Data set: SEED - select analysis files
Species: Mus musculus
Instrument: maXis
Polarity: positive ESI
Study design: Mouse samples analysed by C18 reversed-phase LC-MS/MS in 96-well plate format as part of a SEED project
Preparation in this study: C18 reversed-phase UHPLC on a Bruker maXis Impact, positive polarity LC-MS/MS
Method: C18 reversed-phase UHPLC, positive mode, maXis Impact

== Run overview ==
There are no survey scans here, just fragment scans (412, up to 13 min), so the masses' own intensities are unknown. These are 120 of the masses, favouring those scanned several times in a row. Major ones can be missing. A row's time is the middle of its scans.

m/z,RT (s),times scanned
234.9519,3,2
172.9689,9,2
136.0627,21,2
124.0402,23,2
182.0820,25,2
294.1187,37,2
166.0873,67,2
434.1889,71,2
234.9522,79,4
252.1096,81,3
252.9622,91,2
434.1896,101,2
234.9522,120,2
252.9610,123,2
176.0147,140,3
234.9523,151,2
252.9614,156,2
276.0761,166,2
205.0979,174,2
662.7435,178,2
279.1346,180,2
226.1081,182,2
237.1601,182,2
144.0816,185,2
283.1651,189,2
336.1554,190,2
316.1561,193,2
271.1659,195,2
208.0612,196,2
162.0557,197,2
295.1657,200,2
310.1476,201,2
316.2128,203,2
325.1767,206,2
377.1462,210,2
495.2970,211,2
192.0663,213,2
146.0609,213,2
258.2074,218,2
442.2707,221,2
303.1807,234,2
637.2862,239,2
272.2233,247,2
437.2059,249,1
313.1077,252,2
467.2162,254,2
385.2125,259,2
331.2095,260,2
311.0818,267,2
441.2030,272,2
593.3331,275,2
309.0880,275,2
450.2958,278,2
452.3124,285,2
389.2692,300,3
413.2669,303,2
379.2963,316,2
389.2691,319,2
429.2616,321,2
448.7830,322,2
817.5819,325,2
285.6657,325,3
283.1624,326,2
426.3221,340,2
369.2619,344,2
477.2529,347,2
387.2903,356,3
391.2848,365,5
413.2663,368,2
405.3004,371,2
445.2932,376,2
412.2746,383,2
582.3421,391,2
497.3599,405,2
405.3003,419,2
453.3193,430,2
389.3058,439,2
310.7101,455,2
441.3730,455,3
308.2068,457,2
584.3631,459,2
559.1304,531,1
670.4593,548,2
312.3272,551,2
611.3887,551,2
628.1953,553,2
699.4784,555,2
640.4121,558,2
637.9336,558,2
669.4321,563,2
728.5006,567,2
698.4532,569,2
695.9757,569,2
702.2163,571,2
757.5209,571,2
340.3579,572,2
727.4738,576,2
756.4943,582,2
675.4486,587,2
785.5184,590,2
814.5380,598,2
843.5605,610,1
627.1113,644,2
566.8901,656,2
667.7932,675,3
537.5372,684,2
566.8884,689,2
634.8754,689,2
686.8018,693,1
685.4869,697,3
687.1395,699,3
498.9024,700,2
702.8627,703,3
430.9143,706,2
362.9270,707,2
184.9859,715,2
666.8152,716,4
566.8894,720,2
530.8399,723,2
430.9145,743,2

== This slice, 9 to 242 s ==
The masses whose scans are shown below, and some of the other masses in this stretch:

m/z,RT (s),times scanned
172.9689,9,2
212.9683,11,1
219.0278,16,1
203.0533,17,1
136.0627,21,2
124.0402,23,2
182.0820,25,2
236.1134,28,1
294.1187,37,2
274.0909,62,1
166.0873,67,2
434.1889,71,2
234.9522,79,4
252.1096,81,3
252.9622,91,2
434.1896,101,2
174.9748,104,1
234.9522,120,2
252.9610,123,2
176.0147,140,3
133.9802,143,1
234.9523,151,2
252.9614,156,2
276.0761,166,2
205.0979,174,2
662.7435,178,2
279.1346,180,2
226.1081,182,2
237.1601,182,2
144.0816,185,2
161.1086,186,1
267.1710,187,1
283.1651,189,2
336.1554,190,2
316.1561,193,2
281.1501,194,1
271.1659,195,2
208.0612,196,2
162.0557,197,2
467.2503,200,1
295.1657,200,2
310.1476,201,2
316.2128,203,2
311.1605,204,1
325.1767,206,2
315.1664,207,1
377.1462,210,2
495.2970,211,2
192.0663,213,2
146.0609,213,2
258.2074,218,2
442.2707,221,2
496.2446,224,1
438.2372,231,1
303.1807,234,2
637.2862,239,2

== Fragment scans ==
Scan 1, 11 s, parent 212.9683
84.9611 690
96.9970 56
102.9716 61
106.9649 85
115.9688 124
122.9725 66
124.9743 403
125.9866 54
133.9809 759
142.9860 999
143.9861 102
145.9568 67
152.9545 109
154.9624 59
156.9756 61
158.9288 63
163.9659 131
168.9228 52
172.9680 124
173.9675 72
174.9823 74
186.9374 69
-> Reads as inorganic or metal-containing ion.

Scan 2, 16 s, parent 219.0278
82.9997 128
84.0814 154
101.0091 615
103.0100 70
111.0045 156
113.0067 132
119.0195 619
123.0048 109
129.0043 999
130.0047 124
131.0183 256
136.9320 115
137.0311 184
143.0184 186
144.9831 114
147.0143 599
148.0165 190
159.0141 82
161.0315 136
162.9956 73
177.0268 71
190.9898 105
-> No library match. No confident formula.

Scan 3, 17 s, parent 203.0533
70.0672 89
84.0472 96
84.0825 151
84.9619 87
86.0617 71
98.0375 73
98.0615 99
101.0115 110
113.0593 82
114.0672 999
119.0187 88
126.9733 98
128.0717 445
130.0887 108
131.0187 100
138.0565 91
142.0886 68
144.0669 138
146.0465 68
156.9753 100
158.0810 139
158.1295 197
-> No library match. No confident formula.

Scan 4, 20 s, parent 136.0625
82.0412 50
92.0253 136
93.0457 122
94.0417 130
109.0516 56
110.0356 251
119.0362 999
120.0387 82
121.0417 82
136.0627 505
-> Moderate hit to Adenine, Nc1ncnc2[nH]cnc12; C5H5N5 as [M+H]+. The formula is firmer than the structure.
Peaks:
- 136.0627 C5H6N5+ (precursor)
- 119.0362 C5H3N4+ (NH3 lost)
- 109.0516 C4H5N4+ (HCN lost)
- 94.0417 C4H4N3+ (CH2N2 lost)
- 92.0253 C4H2N3+ (CH4N2 lost)
- 82.0412 C3H4N3+ (C2H2N2 lost)

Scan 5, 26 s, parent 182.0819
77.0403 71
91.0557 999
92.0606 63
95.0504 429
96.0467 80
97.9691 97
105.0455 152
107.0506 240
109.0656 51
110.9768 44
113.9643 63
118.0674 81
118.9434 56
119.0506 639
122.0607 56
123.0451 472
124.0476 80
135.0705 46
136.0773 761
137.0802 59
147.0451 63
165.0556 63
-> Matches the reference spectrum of Tyrosine. Formula C9H11NO3, ion [M+H]+, structure NC(Cc1ccc(O)cc1)C(=O)O.
Peaks:
- 165.0556 C9H9O3+ (NH3 lost)
- 147.0451 C9H7O2+ (H2O + NH3 lost)
- 136.0773 C8H10NO+ tyrosine immonium
- 123.0451 C7H7O2+ (C2H5NO lost)
- 119.0506 C8H7O+ (CH5NO2 lost)
- 109.0656 C7H9O+ (*Cc1ccc(O)cc1)
- 107.0506 C7H7O+ hydroxybenzyl
- 95.0504 C6H7O+ (*c1ccc(O)cc1)
- 91.0557 C7H7+ benzyl/tropylium

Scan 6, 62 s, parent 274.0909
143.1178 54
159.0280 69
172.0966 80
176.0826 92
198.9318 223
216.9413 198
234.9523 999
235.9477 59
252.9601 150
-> Ion formula probably C10H13N5NaO3+. This ion alone may not settle the call. Much of the strong signal is not assigned to this ion.

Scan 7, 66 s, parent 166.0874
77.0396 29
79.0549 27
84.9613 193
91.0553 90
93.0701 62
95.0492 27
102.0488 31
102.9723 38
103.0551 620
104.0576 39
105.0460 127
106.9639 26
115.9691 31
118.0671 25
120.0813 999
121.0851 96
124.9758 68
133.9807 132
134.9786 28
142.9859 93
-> Phenylalanine, NC(Cc1ccccc1)C(=O)O; C9H11NO2, [M+H]+. No standard was run. Likely class: Carboxylic acids and derivatives.
Peaks:
- 120.0813 C8H10N+ phenylalanine immonium
- 103.0551 C8H7+ (CH5NO2 lost)
- 93.0701 C7H9+ (*Cc1ccccc1)
- 91.0553 C7H7+ benzyl/tropylium
Candidates for C9H11NO2 [M+H]+, with the chance of each:
- Phenylalanine, NC(Cc1ccccc1)C(=O)O: 91%
- none of these: 9%

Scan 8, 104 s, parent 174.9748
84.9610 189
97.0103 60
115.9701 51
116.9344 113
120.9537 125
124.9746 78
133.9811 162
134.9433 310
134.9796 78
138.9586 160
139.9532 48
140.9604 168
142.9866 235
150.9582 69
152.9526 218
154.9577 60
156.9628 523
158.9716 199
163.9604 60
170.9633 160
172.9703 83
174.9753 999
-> Reads as inorganic or metal-containing ion.

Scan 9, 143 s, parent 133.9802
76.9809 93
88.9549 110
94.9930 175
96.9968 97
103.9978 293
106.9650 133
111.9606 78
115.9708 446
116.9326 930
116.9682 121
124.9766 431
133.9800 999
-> Reads as inorganic or metal-containing ion.

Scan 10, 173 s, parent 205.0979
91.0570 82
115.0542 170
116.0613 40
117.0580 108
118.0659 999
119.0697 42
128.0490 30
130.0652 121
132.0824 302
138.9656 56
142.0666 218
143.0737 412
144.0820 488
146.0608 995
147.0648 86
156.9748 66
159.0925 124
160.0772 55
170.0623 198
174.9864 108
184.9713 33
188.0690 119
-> Putatively Tryptophan (C11H12N2O2, [M+H]+): NC(Cc1c[nH]c2ccccc12)C(=O)O.
Peaks:
- 170.0623 C11H8NO+ (H2O + NH3 lost)
- 159.0925 C10H11N2+ tryptophan immonium
- 146.0608 C9H8NO+ (C2H5NO lost)
- 144.0820 C10H10N+ (CH3NO2 lost)
- 143.0737 C10H9N+•
- 142.0666 C10H8N+ (CH5NO2 lost)
- 132.0824 C9H10N+ (*Cc1c[nH]c2ccccc12)
- 130.0652 C9H8N+ indolylmethyl (quinolinium)
- 118.0659 C8H8N+ (*c1c[nH]c2ccccc12)
- 117.0580 C8H7N+•
- 115.0542 C9H7+ (C2H6N2O2 lost)

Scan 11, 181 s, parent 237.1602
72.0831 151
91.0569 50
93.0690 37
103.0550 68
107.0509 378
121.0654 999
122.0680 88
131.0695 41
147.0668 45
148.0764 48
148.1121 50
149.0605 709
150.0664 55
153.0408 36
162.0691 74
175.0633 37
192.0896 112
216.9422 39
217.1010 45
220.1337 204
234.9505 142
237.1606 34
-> Ion C13H21N2O2+, likely [M+H]+ of C13H20N2O2; structure open. Likely class: Benzene and substituted derivatives.
Peaks:
- 237.1606 C13H21N2O2+ (precursor)
- 220.1337 C13H18NO2+ (NH3 lost)
- 149.0605 C9H9O2+ (C4H12N2 lost)
- 148.1121 C10H14N+ (C3H7NO2 lost)
- 148.0764 C9H10NO+ (C4H11NO lost)
- 121.0654 C8H9O+
- 107.0509 C7H7O+
- 103.0550 C8H7+
Candidates for C13H20N2O2 [M+H]+, with the chance of each:
- NCCCCNC(=O)CCc1cccc(O)c1 (in silico): 17%
- N-(4-aminobutyl)-3-(2-hydroxyphenyl)propanamide, NCCCCNC(=O)CCc1ccccc1O: 5%
- none of these: 78%

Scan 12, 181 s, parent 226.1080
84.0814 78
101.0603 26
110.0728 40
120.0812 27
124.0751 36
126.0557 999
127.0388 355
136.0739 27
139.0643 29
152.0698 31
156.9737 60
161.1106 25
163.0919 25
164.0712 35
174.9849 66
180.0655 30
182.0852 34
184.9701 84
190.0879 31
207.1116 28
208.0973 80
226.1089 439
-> Ion C11H16NO4+, likely [M+H]+ of C11H15NO4; structure open.
Peaks:
- 226.1089 C11H16NO4+ (precursor)
- 208.0973 C11H14NO3+ (H2O lost)
- 127.0388 C6H7O3+ (C5H9NO lost)
- 126.0557 C6H8NO2+
- 84.0814 C5H10N+
Candidates for C11H15NO4 [M+H]+, with the chance of each:
- 5-(3-hydroxy-2-methyl-4-oxo-1-pyridinyl)pentanoic acid, Cc1c(O)c(=O)ccn1CCCCC(=O)O: 22%
- none of these: 78%

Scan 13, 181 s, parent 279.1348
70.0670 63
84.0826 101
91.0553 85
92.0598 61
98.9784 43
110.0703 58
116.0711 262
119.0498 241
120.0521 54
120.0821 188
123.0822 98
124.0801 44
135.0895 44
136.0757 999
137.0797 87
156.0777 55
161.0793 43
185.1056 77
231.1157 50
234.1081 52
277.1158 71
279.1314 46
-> Tentative: tyrosyl-proline (C14H18N2O4, [M+H]+), C1(C(=O)O)CCCN1C(=O)C(N)Cc1ccc(O)cc1, or a close isomer.
Peaks:
- 136.0757 C8H10NO+
- 120.0821 C8H10N+
- 119.0498 C8H7O+
- 116.0711 C5H10NO2+
- 91.0553 C7H7+

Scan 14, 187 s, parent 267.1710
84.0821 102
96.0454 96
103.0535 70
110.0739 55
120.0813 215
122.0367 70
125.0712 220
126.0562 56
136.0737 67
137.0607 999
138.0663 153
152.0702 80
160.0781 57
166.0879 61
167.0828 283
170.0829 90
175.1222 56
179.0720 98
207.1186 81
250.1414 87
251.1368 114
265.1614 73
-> Ion C14H23N2O3+, likely [M+H]+ of C14H22N2O3; structure open.
Peaks:
- 179.0720 C10H11O3+ (C4H12N2 lost)
- 170.0829 C8H12NO3+ (C6H11N lost)
- 167.0828 C8H11N2O2+
- 166.0879 C9H12NO2+
- 152.0702 C8H10NO2+
- 137.0607 C8H9O2+
- 126.0562 C6H8NO2+
- 125.0712 C6H9N2O+
- 120.0813 C8H10N+
- 96.0454 C5H6NO+
- 84.0821 C5H10N+

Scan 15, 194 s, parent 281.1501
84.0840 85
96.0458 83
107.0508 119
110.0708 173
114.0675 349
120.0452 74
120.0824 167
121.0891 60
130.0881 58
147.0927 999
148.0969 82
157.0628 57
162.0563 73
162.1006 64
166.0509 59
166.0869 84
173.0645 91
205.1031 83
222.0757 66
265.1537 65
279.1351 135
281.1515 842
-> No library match. Candidate ion formulas, none certain: C14H21N2O4+, score 0.38. By mass alone: 130.0881 C6H12NO2+, 120.0824 C8H10N+, 107.0508 C7H7O+, 96.0458 C5H6NO+. Often a marker: 120.0824 (phenylalanine immonium); isomers are possible.

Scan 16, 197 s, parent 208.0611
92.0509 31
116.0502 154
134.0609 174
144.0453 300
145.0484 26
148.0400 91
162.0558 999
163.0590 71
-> Ion C10H10NO4+, likely [M+H]+ of C10H9NO4; structure open.
Peaks:
- 162.0558 C9H8NO2+ (CH2O2 lost)
- 148.0400 C8H6NO2+ (C2H4O2 lost)
- 144.0453 C9H6NO+ (CH2O2 + H2O lost)
- 134.0609 C8H8NO+ (C2H2O3 lost)
- 116.0502 C8H6N+ (C2H4O4 lost)
Candidates for C10H9NO4 [M+H]+, with the chance of each:
- 2-(7-hydroxy-2-oxo-1,3-dihydroindol-3-yl)acetic acid, O=C(O)CC1C(=O)Nc2c(O)cccc21: 14%
- 2-(6-hydroxy-2-oxo-1,3-dihydroindol-3-yl)acetic acid, O=C(O)CC1C(=O)Nc2cc(O)ccc21: 5%
- 2-(5-hydroxy-2-oxo-1,3-dihydroindol-3-yl)acetic acid, O=C(O)CC1C(=O)Nc2ccc(O)cc21 (in silico): 3%
- none of these: 78%

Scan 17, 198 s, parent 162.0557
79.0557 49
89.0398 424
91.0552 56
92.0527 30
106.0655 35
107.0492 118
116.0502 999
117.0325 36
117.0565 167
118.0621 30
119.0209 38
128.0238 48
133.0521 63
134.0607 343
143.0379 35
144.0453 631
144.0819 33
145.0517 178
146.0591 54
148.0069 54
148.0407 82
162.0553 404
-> Composition C9H8NO2+; not identified further. May be an in-source fragment.
Peaks:
- 162.0553 C9H8NO2+ (precursor)
- 148.0407 C8H6NO2+ (CH2 lost)
- 144.0453 C9H6NO+ (H2O lost)
- 134.0607 C8H8NO+ (CO lost)
- 116.0502 C8H6N+ (CH2O2 lost)
- 107.0492 C7H7O+ (C2HNO lost)
- 91.0552 C7H7+ (C2HNO2 lost)
- 89.0398 C7H5+ (C2H3NO2 lost)
- 79.0557 C6H7+ (C3HNO2 lost)

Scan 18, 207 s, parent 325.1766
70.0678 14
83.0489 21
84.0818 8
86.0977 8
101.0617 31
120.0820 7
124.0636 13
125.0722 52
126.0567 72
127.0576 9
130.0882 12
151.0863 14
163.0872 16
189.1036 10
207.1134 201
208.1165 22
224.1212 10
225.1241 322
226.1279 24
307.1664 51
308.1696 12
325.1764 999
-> C16H25N2O5+ fits the precursor's mass; [M+H]+ of C16H24N2O5. Structure not assigned.
Peaks:
- 325.1764 C16H25N2O5+ (precursor)
- 307.1664 C16H23N2O4+ (H2O lost)
- 225.1241 C11H17N2O3+
- 207.1134 C11H15N2O2+
- 163.0872 C9H11N2O+
- 151.0863 C8H11N2O+
- 126.0567 C6H8NO2+
- 125.0722 C6H9N2O+
- 83.0489 C5H7O+

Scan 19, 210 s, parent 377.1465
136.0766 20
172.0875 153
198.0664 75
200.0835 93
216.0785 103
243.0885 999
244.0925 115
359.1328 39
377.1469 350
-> C17H20N4O6, [M+H]+: Riboflavin or an isomer (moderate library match). Cc1cc2nc3c(=O)[nH]c(=O)nc-3n(CC(O)C(O)C(O)CO)c2cc1C.
Peaks:
- 377.1469 C17H21N4O6+ (precursor)
- 200.0835 C11H10N3O+
- 198.0664 C11H8N3O+
- 172.0875 C10H10N3+

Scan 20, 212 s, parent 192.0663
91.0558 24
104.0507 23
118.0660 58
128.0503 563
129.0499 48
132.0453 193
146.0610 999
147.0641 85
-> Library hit: (2-oxo-2,3-dihydro-1H-indol-3-yl)acetic acid; C10H9NO3; [M+H]+; c1cccc2c1N=C(O)C2CC(=O)O. The spectrum does not separate it from 2-oxo-1,2,3,4-tetrahydroquinoline-4-carboxylic acid (O=C1CC(C(=O)O)c2ccccc2N1).
Peaks:
- 146.0610 C9H8NO+ (CH2O2 lost)
- 132.0453 C8H6NO+ (C2H4O2 lost)
- 128.0503 C9H6N+ (CH2O2 + H2O lost)
- 118.0660 C8H8N+ (C2H2O3 lost)
- 104.0507 C7H6N+ (C3H4O3 lost)
- 91.0558 C7H7+

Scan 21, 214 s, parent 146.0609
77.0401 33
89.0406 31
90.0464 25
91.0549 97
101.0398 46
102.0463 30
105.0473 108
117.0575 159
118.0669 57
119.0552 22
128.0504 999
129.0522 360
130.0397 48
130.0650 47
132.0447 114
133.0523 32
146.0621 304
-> Composition C9H8NO+; not identified further.
Peaks:
- 146.0621 C9H8NO+ (precursor)
- 132.0447 C8H6NO+ (CH2 lost)
- 128.0504 C9H6N+ (H2O lost)
- 118.0669 C8H8N+ (CO lost)
- 117.0575 C8H7N+•
- 101.0398 C8H5+ (CH3NO lost)
- 91.0549 C7H7+ (C2HNO lost)

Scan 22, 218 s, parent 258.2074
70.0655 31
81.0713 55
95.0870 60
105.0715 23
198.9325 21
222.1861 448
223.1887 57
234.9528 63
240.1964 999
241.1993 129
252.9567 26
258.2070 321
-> Ion C14H28NO3+, likely [M+H]+ of C14H27NO3; structure open.
Peaks:
- 258.2070 C14H28NO3+ (precursor)
- 240.1964 C14H26NO2+ (H2O lost)
- 222.1861 C14H24NO+ (2 H2O lost)
- 95.0870 C7H11+
- 81.0713 C6H9+
Candidates for C14H27NO3 [M+H]+, with the chance of each:
- CC1NC(CCCCCCCC(=O)O)CCC1O: 21%
- none of these: 79%

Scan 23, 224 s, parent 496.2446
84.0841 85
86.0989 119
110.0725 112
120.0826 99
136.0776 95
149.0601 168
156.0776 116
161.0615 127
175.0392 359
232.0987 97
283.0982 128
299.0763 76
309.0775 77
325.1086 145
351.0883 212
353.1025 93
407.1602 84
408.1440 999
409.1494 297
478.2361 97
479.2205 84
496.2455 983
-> Ion C27H34N3O6+, likely [M+H]+ of C27H33N3O6; structure open.
Peaks:
- 496.2455 C27H34N3O6+ (precursor)
- 479.2205 C27H31N2O6+ (NH3 lost)
- 478.2361 C27H32N3O5+ (H2O lost)
- 408.1440 C23H22NO6+ (C4H12N2 lost)
- 407.1602 C23H23N2O5+ (C4H11NO lost)
- 353.1025 C20H17O6+
- 351.0883 C20H15O6+
- 325.1086 C19H17O5+
- 309.0775 C18H13O5+
- 283.0982 C17H15O4+
- 232.0987 C13H14NO3+
- 175.0392 C10H7O3+
- 161.0615 C10H9O2+
- 156.0776 C6H10N3O2+
- 149.0601 C9H9O2+
- 136.0776 C8H10NO+
- 120.0826 C8H10N+
- 110.0725 C5H8N3+
Candidates for C27H33N3O6 [M+H]+, with the chance of each:
- COc1ccc2cc1Oc1cc(cc(OC)c1O)C=CC(=O)NCCCCNCCCNC(=O)C=C2: 7%
- COc1cc2cc(OC)c1C=CC(=O)NCCCCNCCCNC(=O)C=Cc1ccc(O)c(c1)O2: 4%
- COc1cc2ccc1Oc1cc(cc(OC)c1O)C=CC(=O)NCCCCNCCCNC(=O)C=C2 (in silico): 4%
- none of these: 85%

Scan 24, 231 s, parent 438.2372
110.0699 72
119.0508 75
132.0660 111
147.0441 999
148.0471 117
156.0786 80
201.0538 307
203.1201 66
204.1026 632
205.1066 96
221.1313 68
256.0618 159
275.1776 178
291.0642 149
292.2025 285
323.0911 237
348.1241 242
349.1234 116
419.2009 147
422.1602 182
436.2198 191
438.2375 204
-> [M+H]+ of C25H31N3O4; probably Dicoumaroyl Spermidine, O=C(C=Cc1ccc(O)cc1)NCCCCNCCCNC(=O)C=Cc1ccc(O)cc1 or a near isomer.
Peaks:
- 438.2375 C25H32N3O4+ (precursor)
- 292.2025 C16H26N3O2+
- 275.1776 C16H23N2O2+
- 256.0618 C14H10NO4+
- 221.1313 C12H17N2O2+
- 204.1026 C12H14NO2+
- 203.1201 C12H15N2O+
- 201.0538 C10H7N3O2+•
- 147.0441 C9H7O2+
- 132.0660 C5H10NO3+
- 119.0508 C8H7O+
Candidates for C25H31N3O4 [M+H]+, with the chance of each:
- Dicoumaroyl Spermidine, O=C(C=Cc1ccc(O)cc1)NCCCCNCCCNC(=O)C=Cc1ccc(O)cc1: 50%
- O=C1CC(c2ccc(O)cc2)NCCCN(C(=O)C=Cc2ccc(O)cc2)CCCCN1: 18%
- none of these: 32%

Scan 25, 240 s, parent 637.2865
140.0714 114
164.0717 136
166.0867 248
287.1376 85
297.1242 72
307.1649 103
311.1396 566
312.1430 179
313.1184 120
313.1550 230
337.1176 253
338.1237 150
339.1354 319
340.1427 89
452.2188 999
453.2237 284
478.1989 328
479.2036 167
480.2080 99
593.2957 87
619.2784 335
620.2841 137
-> Ion C33H41N4O9+, likely [M+H]+ of C33H40N4O9; structure open.
Peaks:
- 619.2784 C33H39N4O8+ (H2O lost)
- 593.2957 C32H41N4O7+ (CO2 lost)
- 479.2036 C23H31N2O9+
- 478.1989 C26H28N3O6+
- 452.2188 C25H30N3O5+
- 340.1427 C16H22NO7+
- 339.1354 C19H19N2O4+
- 313.1550 C18H21N2O3+
- 313.1184 C17H17N2O4+
- 311.1396 C18H19N2O3+
- 297.1242 C17H17N2O3+
- 287.1376 C11H19N4O5+
- 166.0867 C9H12NO2+
- 164.0717 C9H10NO2+
- 140.0714 C7H10NO2+
Candidates for C33H40N4O9 [M+H]+, with the chance of each:
- CC1=C(CCC(=O)O)C(=Cc2[nH]c(CC3NC(=O)C(C(O)CO)=C3C)c(C)c2CCC(=O)O)N=C1C=C1NC(=O)C(C)=C1CCO (in silico): 6%
- Cc1c(C=O)[nH]c(Cc2[nH]c3c(c2C)C(=O)C(C(=O)O)C3c2[nH]c(CC3NC(=O)C(CO)C3C)c(C)c2CCC(=O)O)c1CCO (in silico): 4%
- none of these: 90%

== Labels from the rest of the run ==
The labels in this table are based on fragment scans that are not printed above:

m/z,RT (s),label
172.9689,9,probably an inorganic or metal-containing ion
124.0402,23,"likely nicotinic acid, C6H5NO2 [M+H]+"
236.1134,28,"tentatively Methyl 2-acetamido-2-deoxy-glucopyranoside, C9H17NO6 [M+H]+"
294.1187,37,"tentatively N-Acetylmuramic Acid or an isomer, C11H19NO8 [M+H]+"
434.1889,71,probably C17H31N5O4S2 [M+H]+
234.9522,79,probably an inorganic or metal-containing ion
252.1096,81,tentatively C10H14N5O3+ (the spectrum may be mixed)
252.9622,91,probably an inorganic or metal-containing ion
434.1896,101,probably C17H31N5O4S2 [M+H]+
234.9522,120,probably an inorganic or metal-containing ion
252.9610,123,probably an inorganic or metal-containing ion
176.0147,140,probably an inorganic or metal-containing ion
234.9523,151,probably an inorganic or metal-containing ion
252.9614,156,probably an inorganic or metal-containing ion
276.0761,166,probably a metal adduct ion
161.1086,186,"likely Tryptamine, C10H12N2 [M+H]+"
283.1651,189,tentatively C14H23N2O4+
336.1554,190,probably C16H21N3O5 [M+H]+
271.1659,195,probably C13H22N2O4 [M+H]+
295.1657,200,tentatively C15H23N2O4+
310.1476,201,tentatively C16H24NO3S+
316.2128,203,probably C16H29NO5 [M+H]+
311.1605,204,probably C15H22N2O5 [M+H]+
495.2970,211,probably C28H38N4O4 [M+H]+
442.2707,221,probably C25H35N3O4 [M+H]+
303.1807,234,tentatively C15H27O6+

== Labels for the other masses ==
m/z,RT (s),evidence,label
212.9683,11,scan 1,probably an inorganic or metal-containing ion
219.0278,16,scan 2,unknown
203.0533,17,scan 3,unknown
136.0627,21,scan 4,"tentatively Adenine or an isomer, C5H5N5 [M+H]+"
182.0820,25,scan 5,"putatively Tyrosine, C9H11NO3 [M+H]+"
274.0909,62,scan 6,tentatively C10H13N5NaO3+ (the spectrum may be mixed)
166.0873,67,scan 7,"Phenylalanine, C9H11NO2 [M+H]+"
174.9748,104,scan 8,probably an inorganic or metal-containing ion
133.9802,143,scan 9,probably an inorganic or metal-containing ion
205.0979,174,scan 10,"putatively Tryptophan, C11H12N2O2 [M+H]+"
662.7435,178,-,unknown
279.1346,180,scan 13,"tentatively tyrosyl-proline or an isomer, C14H18N2O4 [M+H]+"
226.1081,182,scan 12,probably C11H15NO4 [M+H]+
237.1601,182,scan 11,probably C13H20N2O2 [M+H]+
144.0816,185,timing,probably [M+H-NH3]+ of the molecule that gives 161.1086 (likely Tryptamine)
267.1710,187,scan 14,probably C14H22N2O3 [M+H]+
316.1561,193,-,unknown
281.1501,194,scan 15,unknown
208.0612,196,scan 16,probably C10H9NO4 [M+H]+
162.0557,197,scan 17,C9H8NO2+
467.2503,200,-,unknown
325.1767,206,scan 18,probably C16H24N2O5 [M+H]+
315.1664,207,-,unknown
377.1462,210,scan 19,"tentatively Riboflavin or an isomer, C17H20N4O6 [M+H]+"
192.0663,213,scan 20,"putatively (2-oxo-2,3-dihydro-1H-indol-3-yl)acetic acid or an isomer, C10H9NO3 [M+H]+"
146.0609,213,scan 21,C9H8NO+
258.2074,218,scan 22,probably C14H27NO3 [M+H]+
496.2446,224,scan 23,probably C27H33N3O6 [M+H]+
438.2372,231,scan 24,"likely Dicoumaroyl Spermidine or an isomer, C25H31N3O4 [M+H]+"
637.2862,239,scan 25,probably C33H40N4O9 [M+H]+

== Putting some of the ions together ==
- At 186 s, 2 masses probably come from one molecule, likely Tryptamine (C10H12N2): 161.1086 [M+H]+ and 144.0816 [M+H-NH3]+.